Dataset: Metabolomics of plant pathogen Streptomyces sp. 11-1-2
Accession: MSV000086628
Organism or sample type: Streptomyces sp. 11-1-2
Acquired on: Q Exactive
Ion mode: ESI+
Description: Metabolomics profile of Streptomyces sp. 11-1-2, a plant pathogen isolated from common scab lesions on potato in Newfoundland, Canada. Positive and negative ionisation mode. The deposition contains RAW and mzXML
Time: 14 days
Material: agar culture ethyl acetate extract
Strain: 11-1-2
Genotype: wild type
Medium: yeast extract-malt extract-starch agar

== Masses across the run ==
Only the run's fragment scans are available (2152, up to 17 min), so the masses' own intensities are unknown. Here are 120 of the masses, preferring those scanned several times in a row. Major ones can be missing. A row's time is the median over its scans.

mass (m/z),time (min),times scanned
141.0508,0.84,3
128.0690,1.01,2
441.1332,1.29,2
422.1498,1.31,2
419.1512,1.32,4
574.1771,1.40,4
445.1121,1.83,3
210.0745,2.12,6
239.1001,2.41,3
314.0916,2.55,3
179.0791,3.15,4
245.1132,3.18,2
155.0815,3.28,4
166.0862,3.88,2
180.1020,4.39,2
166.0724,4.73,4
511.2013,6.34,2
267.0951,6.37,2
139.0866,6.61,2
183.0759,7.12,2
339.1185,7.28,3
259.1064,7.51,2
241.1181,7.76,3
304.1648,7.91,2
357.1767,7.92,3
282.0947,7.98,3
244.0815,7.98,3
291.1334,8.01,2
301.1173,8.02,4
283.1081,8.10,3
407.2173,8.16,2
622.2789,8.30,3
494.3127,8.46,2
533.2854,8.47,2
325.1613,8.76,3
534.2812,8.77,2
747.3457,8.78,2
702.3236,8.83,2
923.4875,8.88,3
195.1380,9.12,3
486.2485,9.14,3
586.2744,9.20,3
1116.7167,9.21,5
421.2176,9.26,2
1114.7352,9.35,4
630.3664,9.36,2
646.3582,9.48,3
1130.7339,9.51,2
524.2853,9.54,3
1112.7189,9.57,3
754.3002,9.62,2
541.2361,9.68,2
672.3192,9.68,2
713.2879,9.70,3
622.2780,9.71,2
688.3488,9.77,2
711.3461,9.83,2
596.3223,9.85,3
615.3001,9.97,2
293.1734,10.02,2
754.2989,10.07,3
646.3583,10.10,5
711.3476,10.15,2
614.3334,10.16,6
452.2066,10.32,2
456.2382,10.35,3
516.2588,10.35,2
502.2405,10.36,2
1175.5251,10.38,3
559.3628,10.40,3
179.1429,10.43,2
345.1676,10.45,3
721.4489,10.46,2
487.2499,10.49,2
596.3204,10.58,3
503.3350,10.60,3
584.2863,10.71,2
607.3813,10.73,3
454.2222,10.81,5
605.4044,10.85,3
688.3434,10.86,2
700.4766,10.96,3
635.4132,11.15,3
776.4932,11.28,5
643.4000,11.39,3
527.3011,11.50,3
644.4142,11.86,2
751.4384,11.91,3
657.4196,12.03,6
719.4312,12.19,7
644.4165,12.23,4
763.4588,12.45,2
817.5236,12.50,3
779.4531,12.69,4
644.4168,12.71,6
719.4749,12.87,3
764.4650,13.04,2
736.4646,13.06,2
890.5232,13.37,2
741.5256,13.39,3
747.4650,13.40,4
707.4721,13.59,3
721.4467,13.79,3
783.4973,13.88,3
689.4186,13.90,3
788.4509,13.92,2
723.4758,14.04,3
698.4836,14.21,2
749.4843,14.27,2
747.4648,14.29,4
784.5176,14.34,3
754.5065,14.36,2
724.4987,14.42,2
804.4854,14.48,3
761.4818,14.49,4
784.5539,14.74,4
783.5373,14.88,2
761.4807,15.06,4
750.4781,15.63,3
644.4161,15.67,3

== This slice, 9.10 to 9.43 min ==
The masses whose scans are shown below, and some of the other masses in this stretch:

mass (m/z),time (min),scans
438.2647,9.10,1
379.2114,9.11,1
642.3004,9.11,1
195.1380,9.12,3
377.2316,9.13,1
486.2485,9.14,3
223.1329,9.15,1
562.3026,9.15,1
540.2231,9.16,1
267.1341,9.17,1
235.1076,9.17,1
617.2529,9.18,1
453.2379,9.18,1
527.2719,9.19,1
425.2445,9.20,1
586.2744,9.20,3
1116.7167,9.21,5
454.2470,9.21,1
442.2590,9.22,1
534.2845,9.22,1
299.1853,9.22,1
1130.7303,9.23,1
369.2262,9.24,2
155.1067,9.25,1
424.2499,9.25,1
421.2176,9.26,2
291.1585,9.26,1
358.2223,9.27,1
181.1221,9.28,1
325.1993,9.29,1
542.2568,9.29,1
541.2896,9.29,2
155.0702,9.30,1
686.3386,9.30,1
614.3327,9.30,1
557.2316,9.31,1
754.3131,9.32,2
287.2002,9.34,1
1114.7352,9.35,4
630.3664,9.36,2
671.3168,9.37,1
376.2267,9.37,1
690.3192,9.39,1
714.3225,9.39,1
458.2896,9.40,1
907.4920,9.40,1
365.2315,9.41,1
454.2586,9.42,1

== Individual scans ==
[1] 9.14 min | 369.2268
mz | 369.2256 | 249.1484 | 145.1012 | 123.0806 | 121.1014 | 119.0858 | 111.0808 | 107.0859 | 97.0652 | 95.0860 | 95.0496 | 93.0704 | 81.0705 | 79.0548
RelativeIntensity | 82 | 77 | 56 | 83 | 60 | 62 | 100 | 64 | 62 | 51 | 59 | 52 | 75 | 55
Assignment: Low-mass fragments fit 145.1012 C11H13+, 123.0806 C8H11O+, 121.1014 C9H13+, 119.0858 C9H11+, 111.0808 C7H11O+, 107.0859 C8H11+, 97.0652 C6H9O+, 95.0860 C7H11+, 95.0496 C6H7O+, 93.0704 C7H9+, 81.0705 C6H9+, 79.0548 C6H7+.

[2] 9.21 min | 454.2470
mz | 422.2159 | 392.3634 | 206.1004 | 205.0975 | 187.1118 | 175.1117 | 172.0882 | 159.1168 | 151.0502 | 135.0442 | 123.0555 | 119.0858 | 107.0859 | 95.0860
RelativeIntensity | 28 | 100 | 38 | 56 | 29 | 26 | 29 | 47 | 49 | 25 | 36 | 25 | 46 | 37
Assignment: Low-mass fragments fit 159.1168 C12H15+, 151.0502 C7H7N2O2+, 123.0555 C6H7N2O+, 119.0858 C9H11+, 107.0859 C8H11+, 95.0860 C7H11+.

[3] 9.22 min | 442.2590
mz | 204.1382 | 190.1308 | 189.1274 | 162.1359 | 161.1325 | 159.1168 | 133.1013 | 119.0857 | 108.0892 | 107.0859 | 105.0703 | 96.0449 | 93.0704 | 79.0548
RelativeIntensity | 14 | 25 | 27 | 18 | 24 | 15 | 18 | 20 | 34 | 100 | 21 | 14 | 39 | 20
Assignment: Low-mass fragments fit 161.1325 C12H17+, 159.1168 C12H15+, 133.1013 C10H13+, 119.0857 C9H11+, 107.0859 C8H11+, 105.0703 C8H9+, 96.0449 C5H6NO+, 93.0704 C7H9+.

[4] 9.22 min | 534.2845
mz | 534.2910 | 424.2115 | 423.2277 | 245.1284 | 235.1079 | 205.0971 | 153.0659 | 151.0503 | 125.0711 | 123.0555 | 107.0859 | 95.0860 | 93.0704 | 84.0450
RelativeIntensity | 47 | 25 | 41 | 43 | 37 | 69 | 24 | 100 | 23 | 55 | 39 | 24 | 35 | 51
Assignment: Low-mass fragments fit 153.0659 C7H9N2O2+, 125.0711 C6H9N2O+, 123.0555 C6H7N2O+, 107.0859 C8H11+, 95.0860 C7H11+, 93.0704 C7H9+, 84.0450 C4H6NO+.

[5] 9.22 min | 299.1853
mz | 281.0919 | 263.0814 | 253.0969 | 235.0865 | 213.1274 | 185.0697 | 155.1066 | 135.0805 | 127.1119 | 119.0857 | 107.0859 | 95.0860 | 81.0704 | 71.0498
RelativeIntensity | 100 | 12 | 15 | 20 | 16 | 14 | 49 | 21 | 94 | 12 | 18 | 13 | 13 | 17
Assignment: Ion C16H27O5+, likely [M+H]+ of C16H26O5; structure open. Estimated probability 0.77.
Fragment ions:
- 71.0498 C4H7O+
- 81.0704 C6H9+
- 95.0860 C7H11+
- 107.0859 C8H11+
- 119.0857 C9H11+
- 127.1119 C8H15O+
- 135.0805 C9H11O+
- 155.1066 C9H15O2+
- 213.1274 C15H17O+
Possible structures for C16H26O5 [M+H]+ (probability):
- Artemether, COC1OC2OC3(C)CCC4C(C)CCC(C1C)C24OO3 17%
- other 83%

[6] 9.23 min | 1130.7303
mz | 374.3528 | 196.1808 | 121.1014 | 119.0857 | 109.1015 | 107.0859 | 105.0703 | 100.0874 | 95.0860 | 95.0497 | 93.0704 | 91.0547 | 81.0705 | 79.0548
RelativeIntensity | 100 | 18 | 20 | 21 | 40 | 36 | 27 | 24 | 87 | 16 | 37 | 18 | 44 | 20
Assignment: Ion formula C58H104N3O18+; adduct and structure open. Estimated probability 0.98. Class: Macrolides and analogues.
Fragment ions:
- 79.0548 C6H7+
- 81.0705 C6H9+
- 91.0547 C7H7+
- 93.0704 C7H9+
- 95.0497 C6H7O+
- 95.0860 C7H11+
- 100.0874 C4H10N3+
- 105.0703 C8H9+
- 107.0859 C8H11+
- 109.1015 C8H13+
- 119.0857 C9H11+
- 121.1014 C9H13+
- 196.1808 C11H22N3+
- 374.3528 C24H44N3+

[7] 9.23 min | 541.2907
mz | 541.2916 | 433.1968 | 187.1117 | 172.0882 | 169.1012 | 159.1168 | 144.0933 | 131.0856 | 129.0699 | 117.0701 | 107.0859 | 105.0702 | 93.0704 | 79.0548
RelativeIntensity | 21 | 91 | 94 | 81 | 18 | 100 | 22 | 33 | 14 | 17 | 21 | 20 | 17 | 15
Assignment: Ion C30H41N2O7+, likely [M+H]+ of C30H40N2O7; structure open. Estimated probability 0.70.
Fragment ions:
- 79.0548 C6H7+
- 93.0704 C7H9+
- 105.0702 C8H9+
- 107.0859 C8H11+
- 117.0701 C9H9+
- 129.0699 C10H9+
- 131.0856 C10H11+
- 144.0933 C11H12+•
- 159.1168 C12H15+
- 169.1012 C13H13+
- 172.0882 C12H12O+•
- 187.1117 C13H15O+
- 433.1968 C22H29N2O7+
- 541.2916 C30H41N2O7+ precursor
Possible structures (probability):
- COC1C=CC=C(C)C(=O)NC2=CC(=O)C(N3CCC3)=C(CC(C)CC(OC)C(O)C(C)C=C(C)C1=O)C2=O as [M+H]+ 9%
- Macbecin, COC1CC(C)C(OC)C2=CC(=O)C=C(N=C(O)C(C)=CC=CC(C)C(OC(N)=O)C(C)=CC(C)C1OC)C2=O as [M+H-H2O]+ 4%
- other 87%

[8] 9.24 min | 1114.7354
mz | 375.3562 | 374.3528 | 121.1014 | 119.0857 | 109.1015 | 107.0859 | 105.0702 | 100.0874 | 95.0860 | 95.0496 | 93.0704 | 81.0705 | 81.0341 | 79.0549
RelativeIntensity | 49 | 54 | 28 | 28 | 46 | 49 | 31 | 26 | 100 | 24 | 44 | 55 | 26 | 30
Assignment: Best ion formula, uncertain: C58H104N3O17+. Estimated probability 0.54.
Fragment ions:
- 79.0549 C6H7+
- 81.0341 C5H5O+
- 81.0705 C6H9+
- 93.0704 C7H9+
- 95.0496 C6H7O+
- 95.0860 C7H11+
- 100.0874 C4H10N3+
- 105.0702 C8H9+
- 107.0859 C8H11+
- 109.1015 C8H13+
- 119.0857 C9H11+
- 121.1014 C9H13+
- 374.3528 C24H44N3+

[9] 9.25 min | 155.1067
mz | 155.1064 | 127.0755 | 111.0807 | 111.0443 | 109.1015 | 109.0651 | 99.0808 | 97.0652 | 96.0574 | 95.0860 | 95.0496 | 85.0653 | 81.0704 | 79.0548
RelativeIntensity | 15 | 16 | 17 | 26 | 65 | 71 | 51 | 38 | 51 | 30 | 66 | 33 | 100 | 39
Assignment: Ion formula C9H15O2+; adduct and structure open. Estimated probability 1.00.
Fragment ions:
- 79.0548 C6H7+ (loss of C3H8O2)
- 81.0704 C6H9+ (loss of C3H6O2)
- 85.0653 C5H9O+ (loss of C4H6O)
- 95.0496 C6H7O+ (loss of C3H8O)
- 95.0860 C7H11+ (loss of C2H4O2)
- 97.0652 C6H9O+ (loss of C3H6O)
- 99.0808 C6H11O+ (loss of C3H4O)
- 109.0651 C7H9O+ (loss of C2H6O)
- 109.1015 C8H13+ (loss of CH2O2)
- 111.0443 C6H7O2+ (loss of C3H8)
- 111.0807 C7H11O+ (loss of C2H4O)
- 127.0755 C7H11O2+ (loss of C2H4)
- 155.1064 C9H15O2+ precursor

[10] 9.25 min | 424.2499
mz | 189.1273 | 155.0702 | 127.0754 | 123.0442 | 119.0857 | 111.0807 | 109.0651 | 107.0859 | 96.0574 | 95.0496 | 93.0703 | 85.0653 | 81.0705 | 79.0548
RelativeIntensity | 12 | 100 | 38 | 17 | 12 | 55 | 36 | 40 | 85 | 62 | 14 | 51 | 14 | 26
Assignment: Low-mass fragments fit 155.0702 C8H11O3+, 127.0754 C7H11O2+, 123.0442 C7H7O2+, 119.0857 C9H11+, 111.0807 C7H11O+, 109.0651 C7H9O+, 107.0859 C8H11+, 95.0496 C6H7O+, 93.0703 C7H9+, 85.0653 C5H9O+, 81.0705 C6H9+, 79.0548 C6H7+.

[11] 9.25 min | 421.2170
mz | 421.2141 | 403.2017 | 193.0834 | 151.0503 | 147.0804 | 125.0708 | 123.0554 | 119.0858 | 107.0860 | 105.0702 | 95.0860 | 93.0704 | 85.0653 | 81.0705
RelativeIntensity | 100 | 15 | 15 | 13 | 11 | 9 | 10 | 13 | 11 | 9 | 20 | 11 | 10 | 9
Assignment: Low-mass fragments fit 147.0804 C10H11O+, 125.0708 C6H9N2O+, 123.0554 C6H7N2O+, 119.0858 C9H11+, 107.0860 C8H11+, 105.0702 C8H9+, 95.0860 C7H11+, 93.0704 C7H9+, 85.0653 C5H9O+, 81.0705 C6H9+.

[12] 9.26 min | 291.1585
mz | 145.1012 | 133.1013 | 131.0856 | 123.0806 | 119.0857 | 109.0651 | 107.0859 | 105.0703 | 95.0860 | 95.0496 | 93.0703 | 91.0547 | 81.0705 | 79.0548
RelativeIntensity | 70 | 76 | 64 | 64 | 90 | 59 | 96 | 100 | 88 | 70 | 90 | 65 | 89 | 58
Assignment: Best ion formula, uncertain: C17H23O4+. Estimated probability 0.74.
Fragment ions:
- 79.0548 C6H7+
- 81.0705 C6H9+
- 91.0547 C7H7+
- 93.0703 C7H9+
- 95.0496 C6H7O+
- 95.0860 C7H11+
- 105.0703 C8H9+
- 107.0859 C8H11+
- 109.0651 C7H9O+
- 119.0857 C9H11+
- 123.0806 C8H11O+
- 131.0856 C10H11+
- 133.1013 C10H13+
- 145.1012 C11H13+

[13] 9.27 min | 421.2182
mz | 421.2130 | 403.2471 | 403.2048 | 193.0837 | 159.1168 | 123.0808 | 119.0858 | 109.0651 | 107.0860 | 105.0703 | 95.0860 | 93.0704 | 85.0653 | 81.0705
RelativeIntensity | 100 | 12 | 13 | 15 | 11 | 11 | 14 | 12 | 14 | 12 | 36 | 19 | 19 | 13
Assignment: Ranked ion formulas (unconfirmed): C18H33N2O9+ 0.74. If right, neutral C18H32N2O9, [M+H]+. Under C18H33N2O9+: fragment formulas: 159.1168 C12H15+, 123.0808 C8H11O+, 119.0858 C9H11+, 109.0651 C7H9O+, 107.0860 C8H11+, 105.0703 C8H9+, 95.0860 C7H11+, 93.0704 C7H9+, 85.0653 C5H9O+, 81.0705 C6H9+. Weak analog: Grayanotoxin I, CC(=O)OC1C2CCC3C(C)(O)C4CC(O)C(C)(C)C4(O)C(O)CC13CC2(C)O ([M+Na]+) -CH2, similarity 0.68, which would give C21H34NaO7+.

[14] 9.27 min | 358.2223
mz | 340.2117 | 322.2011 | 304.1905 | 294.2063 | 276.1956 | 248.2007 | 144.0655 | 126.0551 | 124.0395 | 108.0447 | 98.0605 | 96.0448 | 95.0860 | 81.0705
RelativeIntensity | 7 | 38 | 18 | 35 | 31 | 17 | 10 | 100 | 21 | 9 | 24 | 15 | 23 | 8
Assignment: Ion C18H32NO6+, likely [M+H]+ of C18H31NO6; structure open. Estimated probability 0.78.
Fragment ions:
- 81.0705 C6H9+
- 95.0860 C7H11+
- 96.0448 C5H6NO+
- 98.0605 C5H8NO+
- 108.0447 C6H6NO+
- 124.0395 C6H6NO2+
- 126.0551 C6H8NO2+
- 144.0655 C6H10NO3+
- 248.2007 C16H26NO+
- 276.1956 C17H26NO2+
- 294.2063 C17H28NO3+ (loss of CH2O2 + H2O)
- 304.1905 C18H26NO3+ (loss of 3 H2O)
- 322.2011 C18H28NO4+ (loss of 2 H2O)
- 340.2117 C18H30NO5+ (loss of H2O)

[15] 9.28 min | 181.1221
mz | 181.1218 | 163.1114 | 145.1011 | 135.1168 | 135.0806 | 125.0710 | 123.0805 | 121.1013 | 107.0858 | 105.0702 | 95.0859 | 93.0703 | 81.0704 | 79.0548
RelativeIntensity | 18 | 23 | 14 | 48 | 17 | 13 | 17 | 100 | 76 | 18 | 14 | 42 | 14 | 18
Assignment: Ion C11H17O2+, likely [M+H]+ of C11H16O2; structure open. Estimated probability 0.87.
Fragment ions:
- 79.0548 C6H7+
- 81.0704 C6H9+
- 93.0703 C7H9+ (loss of C4H8O2)
- 95.0859 C7H11+ (loss of C4H6O2)
- 105.0702 C8H9+ (loss of C3H8O2)
- 107.0858 C8H11+ (loss of C3H6O2)
- 121.1013 C9H13+ (loss of C2H4O2)
- 123.0805 C8H11O+ (loss of C3H6O)
- 135.0806 C9H11O+ (loss of C2H6O)
- 135.1168 C10H15+ (loss of CH2O2)
- 145.1011 C11H13+ (loss of 2 H2O)
- 163.1114 C11H15O+ (loss of H2O)
- 181.1218 C11H17O2+ precursor

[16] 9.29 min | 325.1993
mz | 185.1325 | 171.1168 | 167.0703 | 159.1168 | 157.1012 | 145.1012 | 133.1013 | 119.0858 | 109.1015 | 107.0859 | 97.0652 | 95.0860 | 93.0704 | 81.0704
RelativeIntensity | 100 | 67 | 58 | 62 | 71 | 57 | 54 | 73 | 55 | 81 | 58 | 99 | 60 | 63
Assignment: Low-mass fragments fit 171.1168 C13H15+, 159.1168 C12H15+, 157.1012 C12H13+, 145.1012 C11H13+, 133.1013 C10H13+, 119.0858 C9H11+, 109.1015 C8H13+, 107.0859 C8H11+, 97.0652 C6H9O+, 95.0860 C7H11+, 93.0704 C7H9+, 81.0704 C6H9+.

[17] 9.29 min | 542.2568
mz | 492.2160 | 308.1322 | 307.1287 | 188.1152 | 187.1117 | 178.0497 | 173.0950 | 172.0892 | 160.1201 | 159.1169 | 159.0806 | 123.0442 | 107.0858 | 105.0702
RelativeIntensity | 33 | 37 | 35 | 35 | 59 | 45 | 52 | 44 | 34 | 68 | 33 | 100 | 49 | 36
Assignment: Low-mass fragments fit 159.1169 C12H15+, 123.0442 C7H7O2+, 107.0858 C8H11+, 105.0702 C8H9+.

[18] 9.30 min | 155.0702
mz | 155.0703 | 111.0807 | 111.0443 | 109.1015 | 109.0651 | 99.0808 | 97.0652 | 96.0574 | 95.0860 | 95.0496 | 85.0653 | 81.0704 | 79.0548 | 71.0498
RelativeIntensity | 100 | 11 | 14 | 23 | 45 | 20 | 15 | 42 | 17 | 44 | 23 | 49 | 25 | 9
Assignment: Ion formula C8H11O3+; adduct and structure open. Estimated probability 0.99.
Fragment ions:
- 71.0498 C4H7O+ (loss of C4H4O2)
- 79.0548 C6H7+ (loss of C2H4O3)
- 81.0704 C6H9+ (loss of C2H2O3)
- 85.0653 C5H9O+ (loss of C3H2O2)
- 95.0496 C6H7O+ (loss of C2H4O2)
- 97.0652 C6H9O+ (loss of C2H2O2)
- 99.0808 C6H11O+ (loss of C2O2)
- 109.0651 C7H9O+ (loss of CH2O2)
- 111.0443 C6H7O2+ (loss of C2H4O)
- 111.0807 C7H11O+ (loss of CO2)
- 155.0703 C8H11O3+ precursor

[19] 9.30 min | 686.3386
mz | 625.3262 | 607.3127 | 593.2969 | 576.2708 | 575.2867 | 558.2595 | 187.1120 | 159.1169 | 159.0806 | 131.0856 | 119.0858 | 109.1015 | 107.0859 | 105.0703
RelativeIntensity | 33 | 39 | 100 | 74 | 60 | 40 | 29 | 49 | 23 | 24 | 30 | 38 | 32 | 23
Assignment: Low-mass fragments fit 159.1169 C12H15+, 131.0856 C10H11+, 119.0858 C9H11+, 109.1015 C8H13+, 107.0859 C8H11+, 105.0703 C8H9+.

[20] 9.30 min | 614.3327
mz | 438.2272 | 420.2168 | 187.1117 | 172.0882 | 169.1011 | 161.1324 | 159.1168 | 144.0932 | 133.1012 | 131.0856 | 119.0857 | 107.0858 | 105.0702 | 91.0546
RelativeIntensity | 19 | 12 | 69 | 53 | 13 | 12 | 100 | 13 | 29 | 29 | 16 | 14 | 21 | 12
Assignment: Best ion formula, uncertain: C34H48NO9+. Estimated probability 0.61.
Fragment ions:
- 91.0546 C7H7+
- 105.0702 C8H9+
- 107.0858 C8H11+
- 119.0857 C9H11+
- 131.0856 C10H11+
- 133.1012 C10H13+
- 144.0932 C11H12+•
- 159.1168 C12H15+
- 161.1324 C12H17+
- 169.1011 C13H13+
- 172.0882 C12H12O+•
- 187.1117 C13H15O+
- 420.2168 C26H30NO4+
- 438.2272 C26H32NO5+

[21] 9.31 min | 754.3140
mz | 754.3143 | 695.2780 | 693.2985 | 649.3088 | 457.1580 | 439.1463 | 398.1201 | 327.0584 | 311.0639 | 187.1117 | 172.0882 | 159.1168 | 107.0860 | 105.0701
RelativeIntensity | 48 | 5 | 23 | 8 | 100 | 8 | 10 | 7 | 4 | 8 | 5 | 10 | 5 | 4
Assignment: Low-mass fragments fit 159.1168 C12H15+, 107.0860 C8H11+.

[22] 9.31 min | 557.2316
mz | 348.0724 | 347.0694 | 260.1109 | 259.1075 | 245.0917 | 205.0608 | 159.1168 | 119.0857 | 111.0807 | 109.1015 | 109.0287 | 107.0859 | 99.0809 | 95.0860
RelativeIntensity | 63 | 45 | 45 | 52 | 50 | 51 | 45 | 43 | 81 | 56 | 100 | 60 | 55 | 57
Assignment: Low-mass fragments fit 159.1168 C12H15+, 119.0857 C9H11+, 111.0807 C7H11O+, 109.1015 C8H13+, 109.0287 C6H5O2+, 107.0859 C8H11+, 99.0809 C6H11O+, 95.0860 C7H11+.

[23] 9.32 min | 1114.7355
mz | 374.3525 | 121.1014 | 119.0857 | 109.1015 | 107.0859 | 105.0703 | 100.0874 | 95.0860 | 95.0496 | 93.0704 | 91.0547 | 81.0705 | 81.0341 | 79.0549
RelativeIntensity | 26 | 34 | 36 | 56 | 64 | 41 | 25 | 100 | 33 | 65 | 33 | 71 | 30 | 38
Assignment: Best ion formula, uncertain: C58H104N3O17+. Estimated probability 0.54.
Fragment ions:
- 79.0549 C6H7+
- 81.0341 C5H5O+
- 81.0705 C6H9+
- 91.0547 C7H7+
- 93.0704 C7H9+
- 95.0496 C6H7O+
- 95.0860 C7H11+
- 100.0874 C4H10N3+
- 105.0703 C8H9+
- 107.0859 C8H11+
- 109.1015 C8H13+
- 119.0857 C9H11+
- 121.1014 C9H13+
- 374.3525 C24H44N3+

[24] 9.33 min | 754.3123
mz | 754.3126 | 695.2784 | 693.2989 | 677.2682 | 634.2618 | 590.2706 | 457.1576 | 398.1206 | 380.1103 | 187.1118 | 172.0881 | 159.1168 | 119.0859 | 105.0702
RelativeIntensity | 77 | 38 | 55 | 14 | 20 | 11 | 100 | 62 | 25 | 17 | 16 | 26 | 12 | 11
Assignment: Low-mass fragments fit 159.1168 C12H15+, 119.0859 C9H11+, 105.0702 C8H9+.

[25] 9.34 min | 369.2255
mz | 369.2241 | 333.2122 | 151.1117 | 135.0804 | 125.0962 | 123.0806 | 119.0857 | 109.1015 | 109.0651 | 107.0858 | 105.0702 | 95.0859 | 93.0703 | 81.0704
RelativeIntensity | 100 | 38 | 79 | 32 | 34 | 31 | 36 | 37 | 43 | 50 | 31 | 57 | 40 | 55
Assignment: Low-mass fragments fit 151.1117 C10H15O+, 135.0804 C9H11O+, 125.0962 C8H13O+, 123.0806 C8H11O+, 119.0857 C9H11+, 109.1015 C8H13+, 109.0651 C7H9O+, 107.0858 C8H11+, 105.0702 C8H9+, 95.0859 C7H11+, 93.0703 C7H9+, 81.0704 C6H9+.

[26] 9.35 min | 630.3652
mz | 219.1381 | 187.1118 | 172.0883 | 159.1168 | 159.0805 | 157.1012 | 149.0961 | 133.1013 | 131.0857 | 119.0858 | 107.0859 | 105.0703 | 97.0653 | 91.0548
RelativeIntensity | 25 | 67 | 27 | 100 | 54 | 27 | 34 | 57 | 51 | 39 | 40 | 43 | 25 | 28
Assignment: Low-mass fragments fit 159.1168 C12H15+, 157.1012 C12H13+, 149.0961 C10H13O+, 133.1013 C10H13+, 131.0857 C10H11+, 119.0858 C9H11+, 107.0859 C8H11+, 105.0703 C8H9+, 97.0653 C6H9O+, 91.0548 C7H7+.

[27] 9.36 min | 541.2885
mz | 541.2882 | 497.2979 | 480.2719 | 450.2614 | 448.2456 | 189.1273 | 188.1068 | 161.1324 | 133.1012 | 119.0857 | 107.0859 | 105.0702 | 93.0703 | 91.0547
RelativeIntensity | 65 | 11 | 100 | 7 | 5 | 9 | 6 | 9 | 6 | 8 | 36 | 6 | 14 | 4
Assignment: Tentatively COC1CCC=C(C)C(=O)Nc2ccc(O)c(c2)CC(C)CC(OC)C(O)C(C)C=C(C)C1OC(N)=O or a related isomer (C28H42N2O7, [M+Na]+). Estimated probability 0.51.
Fragment ions:
- 93.0703 C7H9+
- 105.0702 C8H9+
- 107.0859 C8H11+
- 119.0857 C9H11+
- 133.1012 C10H13+
- 161.1324 C12H17+
- 188.1068 C12H14NO+
- 189.1273 C13H17O+
- 448.2456 C26H35NNaO4+ (loss of C2H7NO3)
- 450.2614 C26H37NNaO4+ (loss of C2H5NO3)
- 480.2719 C27H39NNaO5+ (loss of CH3NO2)
- 541.2882 C28H42N2NaO7+ precursor

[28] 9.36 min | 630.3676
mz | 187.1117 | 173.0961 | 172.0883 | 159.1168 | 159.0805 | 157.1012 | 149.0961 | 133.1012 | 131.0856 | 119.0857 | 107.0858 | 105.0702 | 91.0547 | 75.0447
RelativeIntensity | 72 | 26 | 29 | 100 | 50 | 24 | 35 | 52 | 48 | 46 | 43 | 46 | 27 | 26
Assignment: Low-mass fragments fit 173.0961 C12H13O+, 159.1168 C12H15+, 157.1012 C12H13+, 149.0961 C10H13O+, 133.1012 C10H13+, 131.0856 C10H11+, 119.0857 C9H11+, 107.0858 C8H11+, 105.0702 C8H9+, 91.0547 C7H7+.

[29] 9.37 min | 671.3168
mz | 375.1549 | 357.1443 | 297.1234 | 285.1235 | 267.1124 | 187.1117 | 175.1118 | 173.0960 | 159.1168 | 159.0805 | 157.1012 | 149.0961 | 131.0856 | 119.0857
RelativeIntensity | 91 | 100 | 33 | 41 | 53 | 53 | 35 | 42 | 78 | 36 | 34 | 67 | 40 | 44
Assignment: Low-mass fragments fit 173.0960 C12H13O+, 159.1168 C12H15+, 159.0805 C11H11O+, 157.1012 C12H13+, 149.0961 C10H13O+, 131.0856 C10H11+, 119.0857 C9H11+.

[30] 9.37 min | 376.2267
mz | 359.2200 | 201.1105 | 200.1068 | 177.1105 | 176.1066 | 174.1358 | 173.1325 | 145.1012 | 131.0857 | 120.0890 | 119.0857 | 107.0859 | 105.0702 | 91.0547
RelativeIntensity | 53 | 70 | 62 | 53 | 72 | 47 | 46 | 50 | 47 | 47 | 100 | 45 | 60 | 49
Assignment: Low-mass fragments fit 173.1325 C13H17+, 145.1012 C11H13+, 131.0857 C10H11+, 119.0857 C9H11+, 107.0859 C8H11+, 105.0702 C8H9+, 91.0547 C7H7+.

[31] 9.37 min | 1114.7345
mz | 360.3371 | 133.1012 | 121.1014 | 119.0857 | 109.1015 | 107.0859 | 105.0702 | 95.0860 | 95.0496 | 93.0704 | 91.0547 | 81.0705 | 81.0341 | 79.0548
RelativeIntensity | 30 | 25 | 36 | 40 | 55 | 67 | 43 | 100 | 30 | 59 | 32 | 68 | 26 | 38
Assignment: Best ion formula, uncertain: C58H104N3O17+. Estimated probability 0.54.
Fragment ions:
- 79.0548 C6H7+
- 81.0341 C5H5O+
- 81.0705 C6H9+
- 91.0547 C7H7+
- 93.0704 C7H9+
- 95.0496 C6H7O+
- 95.0860 C7H11+
- 105.0702 C8H9+
- 107.0859 C8H11+
- 109.1015 C8H13+
- 119.0857 C9H11+
- 121.1014 C9H13+
- 133.1012 C10H13+
- 360.3371 C23H42N3+

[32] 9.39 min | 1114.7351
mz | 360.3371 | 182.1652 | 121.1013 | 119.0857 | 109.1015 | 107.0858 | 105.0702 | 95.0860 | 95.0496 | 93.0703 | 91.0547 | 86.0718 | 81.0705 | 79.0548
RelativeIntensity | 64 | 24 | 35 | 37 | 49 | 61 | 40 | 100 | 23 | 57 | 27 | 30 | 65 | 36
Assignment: Best ion formula, uncertain: C58H104N3O17+. Estimated probability 0.54.
Fragment ions:
- 79.0548 C6H7+
- 81.0705 C6H9+
- 86.0718 C3H8N3+
- 91.0547 C7H7+
- 93.0703 C7H9+
- 95.0496 C6H7O+
- 95.0860 C7H11+
- 105.0702 C8H9+
- 107.0858 C8H11+
- 109.1015 C8H13+
- 119.0857 C9H11+
- 121.1013 C9H13+
- 182.1652 C10H20N3+
- 360.3371 C23H42N3+

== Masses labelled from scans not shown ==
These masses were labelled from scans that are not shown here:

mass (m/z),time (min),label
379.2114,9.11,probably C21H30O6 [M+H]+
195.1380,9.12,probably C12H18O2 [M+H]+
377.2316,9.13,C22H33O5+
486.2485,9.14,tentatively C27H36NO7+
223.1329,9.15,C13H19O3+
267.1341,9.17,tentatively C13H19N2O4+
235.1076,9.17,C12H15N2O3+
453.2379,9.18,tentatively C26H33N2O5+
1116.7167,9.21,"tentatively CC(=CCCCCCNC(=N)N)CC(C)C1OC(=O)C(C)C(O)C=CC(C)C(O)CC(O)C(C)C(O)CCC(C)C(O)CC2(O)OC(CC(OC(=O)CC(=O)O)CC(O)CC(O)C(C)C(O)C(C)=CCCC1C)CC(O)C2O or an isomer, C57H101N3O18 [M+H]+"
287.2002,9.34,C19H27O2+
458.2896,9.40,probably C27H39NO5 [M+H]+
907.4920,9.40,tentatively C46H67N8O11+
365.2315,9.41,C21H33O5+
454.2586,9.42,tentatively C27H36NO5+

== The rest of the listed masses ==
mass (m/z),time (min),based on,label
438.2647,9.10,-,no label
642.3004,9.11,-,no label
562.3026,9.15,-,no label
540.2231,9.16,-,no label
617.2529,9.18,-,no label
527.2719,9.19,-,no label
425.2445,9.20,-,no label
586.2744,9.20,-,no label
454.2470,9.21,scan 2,no label
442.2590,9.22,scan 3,no label
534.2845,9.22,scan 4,no label
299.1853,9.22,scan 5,probably C16H26O5 [M+H]+
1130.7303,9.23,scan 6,C58H104N3O18+
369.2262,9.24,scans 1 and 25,no label
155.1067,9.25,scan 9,C9H15O2+
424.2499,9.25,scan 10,no label
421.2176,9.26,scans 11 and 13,no label
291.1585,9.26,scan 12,tentatively C17H23O4+
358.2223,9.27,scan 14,probably C18H31NO6 [M+H]+
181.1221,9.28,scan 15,probably C11H16O2 [M+H]+
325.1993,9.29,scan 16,no label
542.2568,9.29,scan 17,no label
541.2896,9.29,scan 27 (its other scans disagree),"tentatively COC1CCC=C(C)C(=O)Nc2ccc(O)c(c2)CC(C)CC(OC)C(O)C(C)C=C(C)C1OC(N)=O or an isomer, C28H42N2O7 [M+Na]+"
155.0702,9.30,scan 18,C8H11O3+
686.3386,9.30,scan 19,no label
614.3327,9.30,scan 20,tentatively C34H48NO9+
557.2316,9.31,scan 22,no label
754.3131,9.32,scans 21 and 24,no label
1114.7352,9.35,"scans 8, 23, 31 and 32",tentatively C58H104N3O17+
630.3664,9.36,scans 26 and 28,no label
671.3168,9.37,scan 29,no label
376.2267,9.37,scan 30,no label
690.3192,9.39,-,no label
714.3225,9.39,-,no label